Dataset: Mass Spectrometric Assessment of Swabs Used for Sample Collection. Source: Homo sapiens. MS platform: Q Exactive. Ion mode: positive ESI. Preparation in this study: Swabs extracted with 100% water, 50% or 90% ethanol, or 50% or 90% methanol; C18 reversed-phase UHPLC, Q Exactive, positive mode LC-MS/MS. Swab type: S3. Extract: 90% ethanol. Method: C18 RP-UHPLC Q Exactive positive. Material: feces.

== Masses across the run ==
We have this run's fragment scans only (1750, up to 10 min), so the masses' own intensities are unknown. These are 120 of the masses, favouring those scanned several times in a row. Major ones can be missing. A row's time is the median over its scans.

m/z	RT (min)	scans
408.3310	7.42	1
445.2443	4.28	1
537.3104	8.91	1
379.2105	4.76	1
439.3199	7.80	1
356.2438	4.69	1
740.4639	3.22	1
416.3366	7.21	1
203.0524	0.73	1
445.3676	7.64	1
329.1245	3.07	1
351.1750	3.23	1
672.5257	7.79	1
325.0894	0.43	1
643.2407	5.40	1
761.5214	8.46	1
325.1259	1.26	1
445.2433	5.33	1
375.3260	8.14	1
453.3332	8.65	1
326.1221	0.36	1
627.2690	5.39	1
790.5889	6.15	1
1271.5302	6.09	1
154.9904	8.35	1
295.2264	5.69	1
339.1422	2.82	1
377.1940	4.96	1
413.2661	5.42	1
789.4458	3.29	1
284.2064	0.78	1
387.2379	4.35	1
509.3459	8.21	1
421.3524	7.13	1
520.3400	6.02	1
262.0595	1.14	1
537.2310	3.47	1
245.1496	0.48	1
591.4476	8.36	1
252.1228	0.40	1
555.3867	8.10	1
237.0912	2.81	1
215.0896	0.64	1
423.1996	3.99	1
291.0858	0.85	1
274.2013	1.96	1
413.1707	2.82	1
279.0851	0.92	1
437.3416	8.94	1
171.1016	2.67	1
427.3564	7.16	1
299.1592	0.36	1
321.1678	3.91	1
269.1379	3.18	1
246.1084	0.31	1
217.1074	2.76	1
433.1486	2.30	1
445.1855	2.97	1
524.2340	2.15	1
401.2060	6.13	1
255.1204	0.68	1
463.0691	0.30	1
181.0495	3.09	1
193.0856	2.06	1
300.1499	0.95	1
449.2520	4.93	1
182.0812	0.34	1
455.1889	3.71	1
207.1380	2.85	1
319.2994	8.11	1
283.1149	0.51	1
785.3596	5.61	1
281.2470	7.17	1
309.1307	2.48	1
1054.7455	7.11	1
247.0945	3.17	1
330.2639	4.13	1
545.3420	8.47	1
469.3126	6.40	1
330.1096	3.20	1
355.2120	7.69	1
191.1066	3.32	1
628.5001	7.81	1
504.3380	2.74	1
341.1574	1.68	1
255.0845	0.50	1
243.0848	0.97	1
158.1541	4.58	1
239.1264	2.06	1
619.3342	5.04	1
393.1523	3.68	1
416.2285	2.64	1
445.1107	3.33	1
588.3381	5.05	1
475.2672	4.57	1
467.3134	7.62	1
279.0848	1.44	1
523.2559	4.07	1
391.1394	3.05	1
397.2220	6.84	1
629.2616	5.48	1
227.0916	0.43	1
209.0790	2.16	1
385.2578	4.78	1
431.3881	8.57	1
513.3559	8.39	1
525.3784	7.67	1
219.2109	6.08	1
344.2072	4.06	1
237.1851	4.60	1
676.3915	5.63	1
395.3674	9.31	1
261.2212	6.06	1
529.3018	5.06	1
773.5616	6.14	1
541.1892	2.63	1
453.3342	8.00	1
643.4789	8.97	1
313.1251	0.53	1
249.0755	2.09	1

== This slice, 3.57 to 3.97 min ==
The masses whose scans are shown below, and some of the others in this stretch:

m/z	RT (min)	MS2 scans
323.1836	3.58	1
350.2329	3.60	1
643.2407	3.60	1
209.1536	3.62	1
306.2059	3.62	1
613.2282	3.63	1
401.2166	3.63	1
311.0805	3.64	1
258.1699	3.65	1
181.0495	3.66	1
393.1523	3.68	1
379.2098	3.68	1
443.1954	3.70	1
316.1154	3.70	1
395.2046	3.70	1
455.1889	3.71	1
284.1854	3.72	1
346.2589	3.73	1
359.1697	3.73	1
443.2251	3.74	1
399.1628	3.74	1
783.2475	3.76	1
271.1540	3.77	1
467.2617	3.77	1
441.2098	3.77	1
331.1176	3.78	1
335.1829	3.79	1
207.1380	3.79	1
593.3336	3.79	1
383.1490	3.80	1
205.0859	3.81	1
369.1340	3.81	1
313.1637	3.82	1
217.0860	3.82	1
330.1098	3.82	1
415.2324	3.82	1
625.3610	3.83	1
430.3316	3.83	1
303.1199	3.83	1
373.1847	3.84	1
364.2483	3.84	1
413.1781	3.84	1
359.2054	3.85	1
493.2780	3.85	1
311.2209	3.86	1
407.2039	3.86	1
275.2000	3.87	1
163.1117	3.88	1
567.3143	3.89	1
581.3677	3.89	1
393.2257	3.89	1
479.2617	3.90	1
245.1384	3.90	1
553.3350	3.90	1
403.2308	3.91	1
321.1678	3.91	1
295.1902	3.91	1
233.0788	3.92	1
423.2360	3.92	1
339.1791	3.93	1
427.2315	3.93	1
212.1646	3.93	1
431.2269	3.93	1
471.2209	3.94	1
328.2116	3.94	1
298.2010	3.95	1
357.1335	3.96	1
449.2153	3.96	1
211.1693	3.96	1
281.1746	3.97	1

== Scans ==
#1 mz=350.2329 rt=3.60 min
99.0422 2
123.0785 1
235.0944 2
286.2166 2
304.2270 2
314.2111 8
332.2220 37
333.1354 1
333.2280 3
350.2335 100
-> Best ion formula, uncertain: C20H32NO4+. Another ion of the same compound would help confirm this.
Annotated peaks:
- 286.2166 C19H28NO+ (loss of CH2O2 + H2O)
- 304.2270 C19H30NO2+ (loss of CH2O2)
- 314.2111 C20H28NO2+ (loss of 2 H2O)
- 332.2220 C20H30NO3+ (loss of H2O)
- 350.2335 C20H32NO4+ (precursor)

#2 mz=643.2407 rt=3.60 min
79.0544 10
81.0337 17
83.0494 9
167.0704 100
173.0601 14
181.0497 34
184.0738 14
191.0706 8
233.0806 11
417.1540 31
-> Best ion formula, uncertain: C33H39O13+. This scan alone may not settle the call.
Annotated peaks:
- 79.0544 C6H7+
- 81.0337 C5H5O+
- 83.0494 C5H7O+
- 167.0704 C9H11O3+
- 173.0601 C11H9O2+
- 181.0497 C9H9O4+
- 191.0706 C11H11O3+
- 233.0806 C13H13O4+
- 417.1540 C22H25O8+

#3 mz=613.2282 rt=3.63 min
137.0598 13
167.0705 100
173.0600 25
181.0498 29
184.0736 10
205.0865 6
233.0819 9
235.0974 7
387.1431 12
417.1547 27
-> Best ion formula, uncertain: C32H37O12+.
Annotated peaks:
- 137.0598 C8H9O2+
- 167.0705 C9H11O3+
- 173.0600 C11H9O2+
- 181.0498 C9H9O4+
- 205.0865 C12H13O3+
- 233.0819 C13H13O4+
- 235.0974 C13H15O4+
- 387.1431 C21H23O7+
- 417.1547 C22H25O8+

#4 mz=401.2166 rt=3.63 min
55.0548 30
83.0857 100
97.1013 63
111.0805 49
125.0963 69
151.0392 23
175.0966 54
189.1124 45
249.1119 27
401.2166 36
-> Best ion formula, uncertain: C20H33O8+.
Annotated peaks:
- 55.0548 C4H7+
- 83.0857 C6H11+
- 97.1013 C7H13+
- 111.0805 C7H11O+
- 151.0392 C8H7O3+
- 175.0966 C8H15O4+
- 189.1124 C9H17O4+
- 401.2166 C20H33O8+ (precursor)

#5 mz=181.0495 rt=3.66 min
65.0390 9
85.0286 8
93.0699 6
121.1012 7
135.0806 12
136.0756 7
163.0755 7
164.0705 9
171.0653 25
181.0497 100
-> Tentatively Syringic acid, COc1cc(C(=O)O)cc(OC)c1O (C9H10O5, [M+H-H2O]+).
Chance of each structure for C9H10O5 [M+H-H2O]+:
- Syringic acid, COc1cc(C(=O)O)cc(OC)c1O: 55%
- 3-Hydroxy-4,5-dimethoxybenzoic acid, COc1cc(C(=O)O)cc(O)c1OC: 5%
- other: 40%
Annotated peaks:
- 65.0390 C5H5+
- 85.0286 C4H5O2+ (loss of C5H4O2)
- 93.0699 C7H9+ (loss of C2O4)
- 181.0497 C9H9O4+ (precursor)

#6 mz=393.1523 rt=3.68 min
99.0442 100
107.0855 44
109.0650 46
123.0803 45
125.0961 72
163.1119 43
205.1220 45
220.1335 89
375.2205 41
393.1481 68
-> C18H26NaO8+; most likely C18H26O8 as [M+Na]+. No structure assigned.
Annotated peaks:
- 99.0442 C5H7O2+
- 107.0855 C8H11+
- 109.0650 C7H9O+
- 123.0803 C8H11O+
- 163.1119 C11H15O+
- 205.1220 C13H17O2+
- 393.1481 C18H26NaO8+ (precursor)

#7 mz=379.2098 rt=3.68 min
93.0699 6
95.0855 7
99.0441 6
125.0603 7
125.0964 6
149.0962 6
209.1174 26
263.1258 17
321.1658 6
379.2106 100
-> Fragments with one fitting formula: 149.0962 C10H13O+, 125.0603 C7H9O2+, 99.0441 C5H7O2+, 95.0855 C7H11+, 93.0699 C7H9+.

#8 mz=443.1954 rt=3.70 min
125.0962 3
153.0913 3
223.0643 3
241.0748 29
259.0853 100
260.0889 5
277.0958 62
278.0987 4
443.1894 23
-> Formula candidates: C19H31N4O6S+ 0.14.

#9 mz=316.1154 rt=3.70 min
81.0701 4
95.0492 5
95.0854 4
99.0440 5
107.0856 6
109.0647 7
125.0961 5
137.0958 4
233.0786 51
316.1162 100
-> Best ion formula, uncertain: C15H19NNaO5+. Another ion of the same compound would help confirm this.
Annotated peaks:
- 81.0701 C6H9+
- 95.0492 C6H7O+
- 95.0854 C7H11+
- 99.0440 C5H7O2+
- 107.0856 C8H11+
- 109.0647 C7H9O+
- 137.0958 C9H13O+
- 233.0786 C11H14NaO4+ (loss of C4H5NO)
- 316.1162 C15H19NNaO5+ (precursor)

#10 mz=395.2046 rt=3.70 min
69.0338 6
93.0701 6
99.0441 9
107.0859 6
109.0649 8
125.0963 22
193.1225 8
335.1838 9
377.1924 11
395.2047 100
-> Best ion formula, uncertain: C19H32NaO7+. Another ion of the same compound would help confirm this.
Annotated peaks:
- 69.0338 C4H5O+
- 93.0701 C7H9+
- 99.0441 C5H7O2+
- 107.0859 C8H11+
- 109.0649 C7H9O+
- 193.1225 C12H17O2+
- 335.1838 C17H28NaO5+ (loss of C2H4O2)
- 377.1924 C19H30NaO6+ (loss of H2O)
- 395.2047 C19H32NaO7+ (precursor)

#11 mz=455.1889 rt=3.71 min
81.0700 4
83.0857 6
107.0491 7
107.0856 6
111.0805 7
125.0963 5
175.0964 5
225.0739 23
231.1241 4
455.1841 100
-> Fragments with one fitting formula: 111.0805 C7H11O+, 107.0856 C8H11+, 107.0491 C7H7O+, 83.0857 C6H11+, 81.0700 C6H9+.

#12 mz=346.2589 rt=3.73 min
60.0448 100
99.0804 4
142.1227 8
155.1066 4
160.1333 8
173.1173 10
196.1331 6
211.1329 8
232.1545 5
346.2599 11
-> Formula candidates: C18H36NO5+ 0.71. If C18H36NO5+: fragment formulas: 232.1545 C11H22NO4+, 173.1173 C9H17O3+, 160.1333 C8H18NO2+, 155.1066 C9H15O2+, 142.1227 C8H16NO+, 99.0804 C6H11O+, 60.0448 C2H6NO+.

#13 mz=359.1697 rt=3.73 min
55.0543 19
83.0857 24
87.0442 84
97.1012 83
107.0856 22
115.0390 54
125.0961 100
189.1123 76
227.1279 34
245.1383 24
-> Best ion formula, uncertain: C17H27O8+.
Annotated peaks:
- 55.0543 C4H7+
- 83.0857 C6H11+
- 87.0442 C4H7O2+
- 97.1012 C7H13+
- 107.0856 C8H11+
- 115.0390 C5H7O3+
- 189.1123 C9H17O4+
- 227.1279 C12H19O4+
- 245.1383 C12H21O5+

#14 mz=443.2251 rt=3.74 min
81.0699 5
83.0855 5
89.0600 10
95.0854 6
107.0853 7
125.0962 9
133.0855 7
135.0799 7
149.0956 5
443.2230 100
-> Fragments with one fitting formula: 107.0853 C8H11+, 95.0854 C7H11+, 89.0600 C4H9O2+, 83.0855 C6H11+, 81.0699 C6H9+. Commonly read as 89.0600 (polyethylene glycol unit), though other structures fit. Formula candidates: C20H36NaO9+ 0.22.

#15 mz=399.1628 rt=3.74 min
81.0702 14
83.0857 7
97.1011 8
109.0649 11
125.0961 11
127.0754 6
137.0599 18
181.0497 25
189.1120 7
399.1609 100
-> Fragments with one fitting formula: 127.0754 C7H11O2+, 109.0649 C7H9O+, 97.1011 C7H13+, 83.0857 C6H11+, 81.0702 C6H9+. Formula candidates: C17H28NaO9+ 0.28.

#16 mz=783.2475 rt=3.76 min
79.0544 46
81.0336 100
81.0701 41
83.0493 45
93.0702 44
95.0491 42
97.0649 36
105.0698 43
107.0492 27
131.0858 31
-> Fragments with one fitting formula: 131.0858 C10H11+, 107.0492 C7H7O+, 105.0698 C8H9+, 97.0649 C6H9O+, 95.0491 C6H7O+, 93.0702 C7H9+, 83.0493 C5H7O+, 81.0701 C6H9+, 81.0336 C5H5O+, 79.0544 C6H7+.

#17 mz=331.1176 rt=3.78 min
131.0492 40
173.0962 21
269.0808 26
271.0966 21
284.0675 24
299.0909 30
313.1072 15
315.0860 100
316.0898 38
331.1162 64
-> C18H19O6+; most likely C18H18O6 as [M+H]+. No structure assigned.
Annotated peaks:
- 131.0492 C9H7O+
- 173.0962 C12H13O+
- 269.0808 C16H13O4+ (loss of C2H6O2)
- 271.0966 C16H15O4+ (loss of C2H4O2)
- 284.0675 C16H12O5+•
- 299.0909 C17H15O5+ (loss of CH4O)
- 313.1072 C18H17O5+ (loss of H2O)
- 315.0860 C17H15O6+ (loss of CH4)
- 331.1162 C18H19O6+ (precursor)

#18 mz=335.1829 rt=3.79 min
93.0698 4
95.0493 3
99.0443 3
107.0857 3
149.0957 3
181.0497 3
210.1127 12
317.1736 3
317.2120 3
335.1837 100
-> C17H28NaO5+; most likely C17H28O5 as [M+Na]+. No structure assigned.
Annotated peaks:
- 93.0698 C7H9+
- 95.0493 C6H7O+
- 99.0443 C5H7O2+
- 107.0857 C8H11+
- 149.0957 C10H13O+
- 181.0497 C9H9O4+
- 317.1736 C17H26NaO4+ (loss of H2O)
- 335.1837 C17H28NaO5+ (precursor)

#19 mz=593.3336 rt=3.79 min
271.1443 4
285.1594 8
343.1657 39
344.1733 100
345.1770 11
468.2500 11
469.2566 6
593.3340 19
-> C33H45N4O6+; most likely C33H44N4O6 as [M+H]+. No structure assigned. Likely class: Tetrapyrroles and derivatives.
Chance of each structure for C33H44N4O6 [M+H]+:
- CCC1=C(C)C(Cc2[nH]c(C=C3N=C(CC4NC(=O)C(C)C4CC)C(C)=C3CCC(=O)O)c(CCC(=O)O)c2C)NC1=O (in silico): 16%
- other: 84%
Annotated peaks:
- 285.1594 C17H21N2O2+
- 343.1657 C19H23N2O4+
- 344.1733 C19H24N2O4+•
- 468.2500 C26H34N3O5+
- 593.3340 C33H45N4O6+ (precursor)

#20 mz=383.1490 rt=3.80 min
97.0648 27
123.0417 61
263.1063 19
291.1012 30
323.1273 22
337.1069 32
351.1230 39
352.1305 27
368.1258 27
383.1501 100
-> Ion formula C22H23O6+; adduct and structure open.
Annotated peaks:
- 97.0648 C6H9O+
- 263.1063 C18H15O2+
- 291.1012 C19H15O3+ (loss of C3H8O3)
- 323.1273 C20H19O4+ (loss of C2H4O2)
- 337.1069 C20H17O5+ (loss of C2H6O)
- 351.1230 C21H19O5+ (loss of CH4O)
- 352.1305 C21H20O5+•
- 368.1258 C21H20O6+•
- 383.1501 C22H23O6+ (precursor)

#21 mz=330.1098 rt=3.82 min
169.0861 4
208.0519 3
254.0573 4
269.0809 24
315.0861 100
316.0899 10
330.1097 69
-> Likely metal adduct ion.

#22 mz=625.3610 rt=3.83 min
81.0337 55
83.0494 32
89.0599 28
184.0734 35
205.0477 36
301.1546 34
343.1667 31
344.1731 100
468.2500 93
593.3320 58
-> Fragments with one fitting formula: 89.0599 C4H9O2+, 83.0494 C5H7O+, 81.0337 C5H5O+. Commonly read as 89.0599 (polyethylene glycol unit), though other structures fit.

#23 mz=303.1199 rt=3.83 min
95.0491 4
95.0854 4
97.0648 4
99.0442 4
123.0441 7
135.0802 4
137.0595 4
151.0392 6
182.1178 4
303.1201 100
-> C15H20NaO5+; most likely C15H20O5 as [M+Na]+. No structure assigned.
Annotated peaks:
- 95.0491 C6H7O+
- 95.0854 C7H11+
- 97.0648 C6H9O+
- 99.0442 C5H7O2+
- 123.0441 C7H7O2+
- 135.0802 C9H11O+
- 137.0595 C8H9O2+
- 151.0392 C8H7O3+
- 303.1201 C15H20NaO5+ (precursor)

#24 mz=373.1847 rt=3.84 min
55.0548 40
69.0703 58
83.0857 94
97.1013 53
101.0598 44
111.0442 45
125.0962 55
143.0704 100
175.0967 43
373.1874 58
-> Best ion formula, uncertain: C18H29O8+. Another ion of the same compound would help confirm this.
Annotated peaks:
- 55.0548 C4H7+
- 69.0703 C5H9+
- 83.0857 C6H11+
- 97.1013 C7H13+
- 101.0598 C5H9O2+
- 111.0442 C6H7O2+
- 143.0704 C7H11O3+
- 175.0967 C8H15O4+
- 373.1874 C18H29O8+ (precursor)

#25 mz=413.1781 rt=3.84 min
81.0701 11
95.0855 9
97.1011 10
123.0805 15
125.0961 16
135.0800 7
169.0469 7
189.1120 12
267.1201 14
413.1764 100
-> C18H30NaO9+; most likely C18H30O9 as [M+Na]+. No structure assigned. This scan alone may not settle the call.
Annotated peaks:
- 81.0701 C6H9+
- 95.0855 C7H11+
- 97.1011 C7H13+
- 123.0805 C8H11O+
- 135.0800 C9H11O+
- 169.0469 C6H10NaO4+
- 189.1120 C9H17O4+
- 267.1201 C12H20NaO5+
- 413.1764 C18H30NaO9+ (precursor)

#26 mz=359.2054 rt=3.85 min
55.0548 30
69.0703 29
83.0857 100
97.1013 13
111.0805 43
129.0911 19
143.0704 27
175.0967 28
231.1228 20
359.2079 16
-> Best ion formula, uncertain: C18H31O7+.
Chance of each structure for C18H30O7 [M+H]+:
- 9-[(8-carboxyoctanoyl)oxy]-9-oxononanoic acid, O=C(O)CCCCCCCC(=O)OC(=O)CCCCCCCC(=O)O: 16%
- other: 84%
Annotated peaks:
- 55.0548 C4H7+
- 69.0703 C5H9+
- 83.0857 C6H11+
- 97.1013 C7H13+
- 111.0805 C7H11O+
- 129.0911 C7H13O2+
- 143.0704 C7H11O3+
- 175.0967 C8H15O4+
- 231.1228 C11H19O5+
- 359.2079 C18H31O7+ (precursor)

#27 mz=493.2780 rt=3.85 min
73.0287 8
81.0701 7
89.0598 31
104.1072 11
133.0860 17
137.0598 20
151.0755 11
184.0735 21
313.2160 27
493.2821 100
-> Neutral losses: C6H12O6 to 313.2160. Fragments with one fitting formula: 133.0860 C6H13O3+, 104.1072 C5H14NO+, 89.0598 C4H9O2+, 81.0701 C6H9+, 73.0287 C3H5O2+. Commonly read as 133.0860 (polyethylene glycol unit), 104.1072 (choline), 89.0598 (polyethylene glycol unit), though other structures fit.

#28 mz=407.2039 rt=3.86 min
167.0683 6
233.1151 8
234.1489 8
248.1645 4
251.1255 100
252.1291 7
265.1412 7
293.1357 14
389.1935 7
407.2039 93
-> C20H32NaO7+; most likely C20H32O7 as [M+Na]+. No structure assigned. This scan alone may not settle the call.
Annotated peaks:
- 167.0683 C7H12NaO3+
- 233.1151 C12H18NaO3+
- 251.1255 C12H20NaO4+
- 265.1412 C13H22NaO4+
- 293.1357 C14H22NaO5+
- 389.1935 C20H30NaO6+ (loss of H2O)
- 407.2039 C20H32NaO7+ (precursor)

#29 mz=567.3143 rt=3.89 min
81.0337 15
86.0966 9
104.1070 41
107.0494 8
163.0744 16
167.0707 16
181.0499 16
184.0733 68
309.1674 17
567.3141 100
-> Fragments with one fitting formula: 167.0707 C9H11O3+, 107.0494 C7H7O+, 104.1070 C5H14NO+, 86.0966 C5H12N+, 81.0337 C5H5O+. Commonly read as 104.1070 (choline), though other structures fit.

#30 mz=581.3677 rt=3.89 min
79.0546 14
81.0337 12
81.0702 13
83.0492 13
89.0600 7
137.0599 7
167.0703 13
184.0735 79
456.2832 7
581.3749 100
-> Formula candidates: C32H53O9+ 0.86. If C32H53O9+: fragments: 167.0703 C9H11O3+, 137.0599 C8H9O2+, 83.0492 C5H7O+, 81.0702 C6H9+, 81.0337 C5H5O+, 79.0546 C6H7+.

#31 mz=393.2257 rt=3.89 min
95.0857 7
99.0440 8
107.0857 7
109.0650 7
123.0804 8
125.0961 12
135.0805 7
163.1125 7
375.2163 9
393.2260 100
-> C20H34NaO6+; most likely C20H34O6 as [M+Na]+. No structure assigned.
Annotated peaks:
- 95.0857 C7H11+
- 99.0440 C5H7O2+
- 107.0857 C8H11+
- 109.0650 C7H9O+
- 123.0804 C8H11O+
- 135.0805 C9H11O+
- 163.1125 C11H15O+
- 393.2260 C20H34NaO6+ (precursor)

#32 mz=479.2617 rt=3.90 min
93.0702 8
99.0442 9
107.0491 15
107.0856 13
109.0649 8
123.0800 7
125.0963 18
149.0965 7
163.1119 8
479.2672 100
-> Fragments with one fitting formula: 163.1119 C11H15O+, 149.0965 C10H13O+, 109.0649 C7H9O+, 107.0856 C8H11+, 107.0491 C7H7O+, 99.0442 C5H7O2+, 93.0702 C7H9+. Formula candidates: C24H40NaO8+ 0.19.

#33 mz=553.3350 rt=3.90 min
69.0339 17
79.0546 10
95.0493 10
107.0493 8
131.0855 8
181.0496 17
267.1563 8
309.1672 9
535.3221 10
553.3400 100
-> Fragments with one fitting formula: 131.0855 C10H11+, 107.0493 C7H7O+, 95.0493 C6H7O+, 79.0546 C6H7+, 69.0339 C4H5O+.

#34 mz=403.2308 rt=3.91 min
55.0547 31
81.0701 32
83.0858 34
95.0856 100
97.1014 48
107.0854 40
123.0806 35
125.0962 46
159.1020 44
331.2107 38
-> Fragments with one fitting formula: 159.1020 C8H15O3+, 123.0806 C8H11O+, 107.0854 C8H11+, 97.1014 C7H13+, 95.0856 C7H11+, 83.0858 C6H11+, 81.0701 C6H9+, 55.0547 C4H7+.

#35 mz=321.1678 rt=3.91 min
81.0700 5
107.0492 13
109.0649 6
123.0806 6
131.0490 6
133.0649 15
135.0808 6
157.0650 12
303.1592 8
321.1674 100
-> Best ion formula, uncertain: C16H26NaO5+. Another ion of the same compound would help confirm this.
Annotated peaks:
- 81.0700 C6H9+
- 107.0492 C7H7O+
- 109.0649 C7H9O+
- 123.0806 C8H11O+
- 131.0490 C9H7O+
- 133.0649 C9H9O+
- 135.0808 C9H11O+
- 157.0650 C11H9O+
- 321.1674 C16H26NaO5+ (precursor)

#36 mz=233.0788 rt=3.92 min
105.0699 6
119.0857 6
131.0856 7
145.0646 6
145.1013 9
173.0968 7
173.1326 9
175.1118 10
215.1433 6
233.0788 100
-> Best ion formula, uncertain: C11H14NaO4+.
Annotated peaks:
- 105.0699 C8H9+
- 119.0857 C9H11+
- 131.0856 C10H11+
- 145.0646 C10H9O+
- 233.0788 C11H14NaO4+ (precursor)

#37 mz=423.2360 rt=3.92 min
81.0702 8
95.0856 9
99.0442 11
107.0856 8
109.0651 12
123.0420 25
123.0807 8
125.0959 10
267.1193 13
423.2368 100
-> Best ion formula, uncertain: C21H36NaO7+. The call may need more than this one scan.
Annotated peaks:
- 81.0702 C6H9+
- 95.0856 C7H11+
- 99.0442 C5H7O2+
- 107.0856 C8H11+
- 109.0651 C7H9O+
- 123.0420 C5H8NaO2+
- 123.0807 C8H11O+
- 423.2368 C21H36NaO7+ (precursor)

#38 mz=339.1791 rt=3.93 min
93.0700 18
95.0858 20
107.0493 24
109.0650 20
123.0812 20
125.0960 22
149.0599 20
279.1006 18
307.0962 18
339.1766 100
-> Formula candidates: C18H27O6+ 0.68. Top candidate: [M+H]+ of C18H26O6. If C18H27O6+: fragment formulas: 149.0599 C9H9O2+, 123.0812 C8H11O+, 109.0650 C7H9O+, 107.0493 C7H7O+, 95.0858 C7H11+, 93.0700 C7H9+.

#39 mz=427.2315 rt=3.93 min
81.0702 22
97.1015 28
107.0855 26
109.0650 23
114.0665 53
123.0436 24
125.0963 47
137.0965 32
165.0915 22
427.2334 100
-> Fragments with one fitting formula: 165.0915 C10H13O2+, 137.0965 C9H13O+, 114.0665 C4H8N3O+, 109.0650 C7H9O+, 107.0855 C8H11+, 97.1015 C7H13+, 81.0702 C6H9+.

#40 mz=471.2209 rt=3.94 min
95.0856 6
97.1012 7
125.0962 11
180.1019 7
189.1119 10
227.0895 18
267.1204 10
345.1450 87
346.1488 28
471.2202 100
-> Fragments with one fitting formula: 97.1012 C7H13+, 95.0856 C7H11+.

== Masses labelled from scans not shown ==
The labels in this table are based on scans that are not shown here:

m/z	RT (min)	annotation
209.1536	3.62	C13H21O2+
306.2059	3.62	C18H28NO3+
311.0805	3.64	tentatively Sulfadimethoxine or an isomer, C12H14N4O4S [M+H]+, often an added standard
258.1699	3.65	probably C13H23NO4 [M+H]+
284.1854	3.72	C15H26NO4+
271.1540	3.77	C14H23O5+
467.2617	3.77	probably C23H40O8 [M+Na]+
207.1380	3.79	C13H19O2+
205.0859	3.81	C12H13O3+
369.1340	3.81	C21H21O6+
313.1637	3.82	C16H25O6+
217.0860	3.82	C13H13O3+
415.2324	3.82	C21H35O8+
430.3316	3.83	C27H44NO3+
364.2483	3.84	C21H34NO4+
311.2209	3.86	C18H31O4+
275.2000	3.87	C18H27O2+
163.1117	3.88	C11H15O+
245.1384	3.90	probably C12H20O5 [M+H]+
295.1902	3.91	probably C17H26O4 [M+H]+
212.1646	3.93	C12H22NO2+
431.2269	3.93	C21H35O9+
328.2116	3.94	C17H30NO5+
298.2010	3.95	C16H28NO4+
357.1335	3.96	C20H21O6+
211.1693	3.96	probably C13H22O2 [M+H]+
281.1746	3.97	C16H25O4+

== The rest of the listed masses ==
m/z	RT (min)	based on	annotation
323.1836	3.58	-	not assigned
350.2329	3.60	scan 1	tentatively C20H32NO4+
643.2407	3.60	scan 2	tentatively C33H39O13+
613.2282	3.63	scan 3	tentatively C32H37O12+
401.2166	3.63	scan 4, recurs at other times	tentatively C20H33O8+ (perhaps background, or a peak's tail)
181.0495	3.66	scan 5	tentatively Syringic acid, C9H10O5 [M+H-H2O]+
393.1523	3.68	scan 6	probably C18H26O8 [M+Na]+
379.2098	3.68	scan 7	not assigned
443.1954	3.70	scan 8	not assigned
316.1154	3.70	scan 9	tentatively C15H19NNaO5+
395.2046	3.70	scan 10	tentatively C19H32NaO7+
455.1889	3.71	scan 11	not assigned
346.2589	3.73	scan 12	not assigned
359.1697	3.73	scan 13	tentatively C17H27O8+
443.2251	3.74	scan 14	not assigned
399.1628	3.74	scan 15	not assigned
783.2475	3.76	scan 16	not assigned
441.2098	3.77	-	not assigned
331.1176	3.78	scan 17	probably C18H18O6 [M+H]+
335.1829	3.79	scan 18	probably C17H28O5 [M+Na]+
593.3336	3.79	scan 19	probably C33H44N4O6 [M+H]+
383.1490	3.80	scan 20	C22H23O6+
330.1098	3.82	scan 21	probably a metal adduct ion
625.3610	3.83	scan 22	not assigned
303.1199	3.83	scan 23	probably C15H20O5 [M+Na]+
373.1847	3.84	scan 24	tentatively C18H29O8+
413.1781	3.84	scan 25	probably C18H30O9 [M+Na]+
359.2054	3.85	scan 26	tentatively C18H31O7+
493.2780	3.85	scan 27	not assigned
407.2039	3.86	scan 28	probably C20H32O7 [M+Na]+
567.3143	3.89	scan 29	not assigned
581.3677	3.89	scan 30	not assigned
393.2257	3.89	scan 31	probably C20H34O6 [M+Na]+
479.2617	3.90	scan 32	not assigned
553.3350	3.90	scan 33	not assigned
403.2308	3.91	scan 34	not assigned
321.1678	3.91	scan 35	tentatively C16H26NaO5+
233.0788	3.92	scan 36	tentatively C11H14NaO4+
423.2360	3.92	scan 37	tentatively C21H36NaO7+
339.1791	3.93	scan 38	not assigned
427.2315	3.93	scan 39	not assigned
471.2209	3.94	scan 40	not assigned
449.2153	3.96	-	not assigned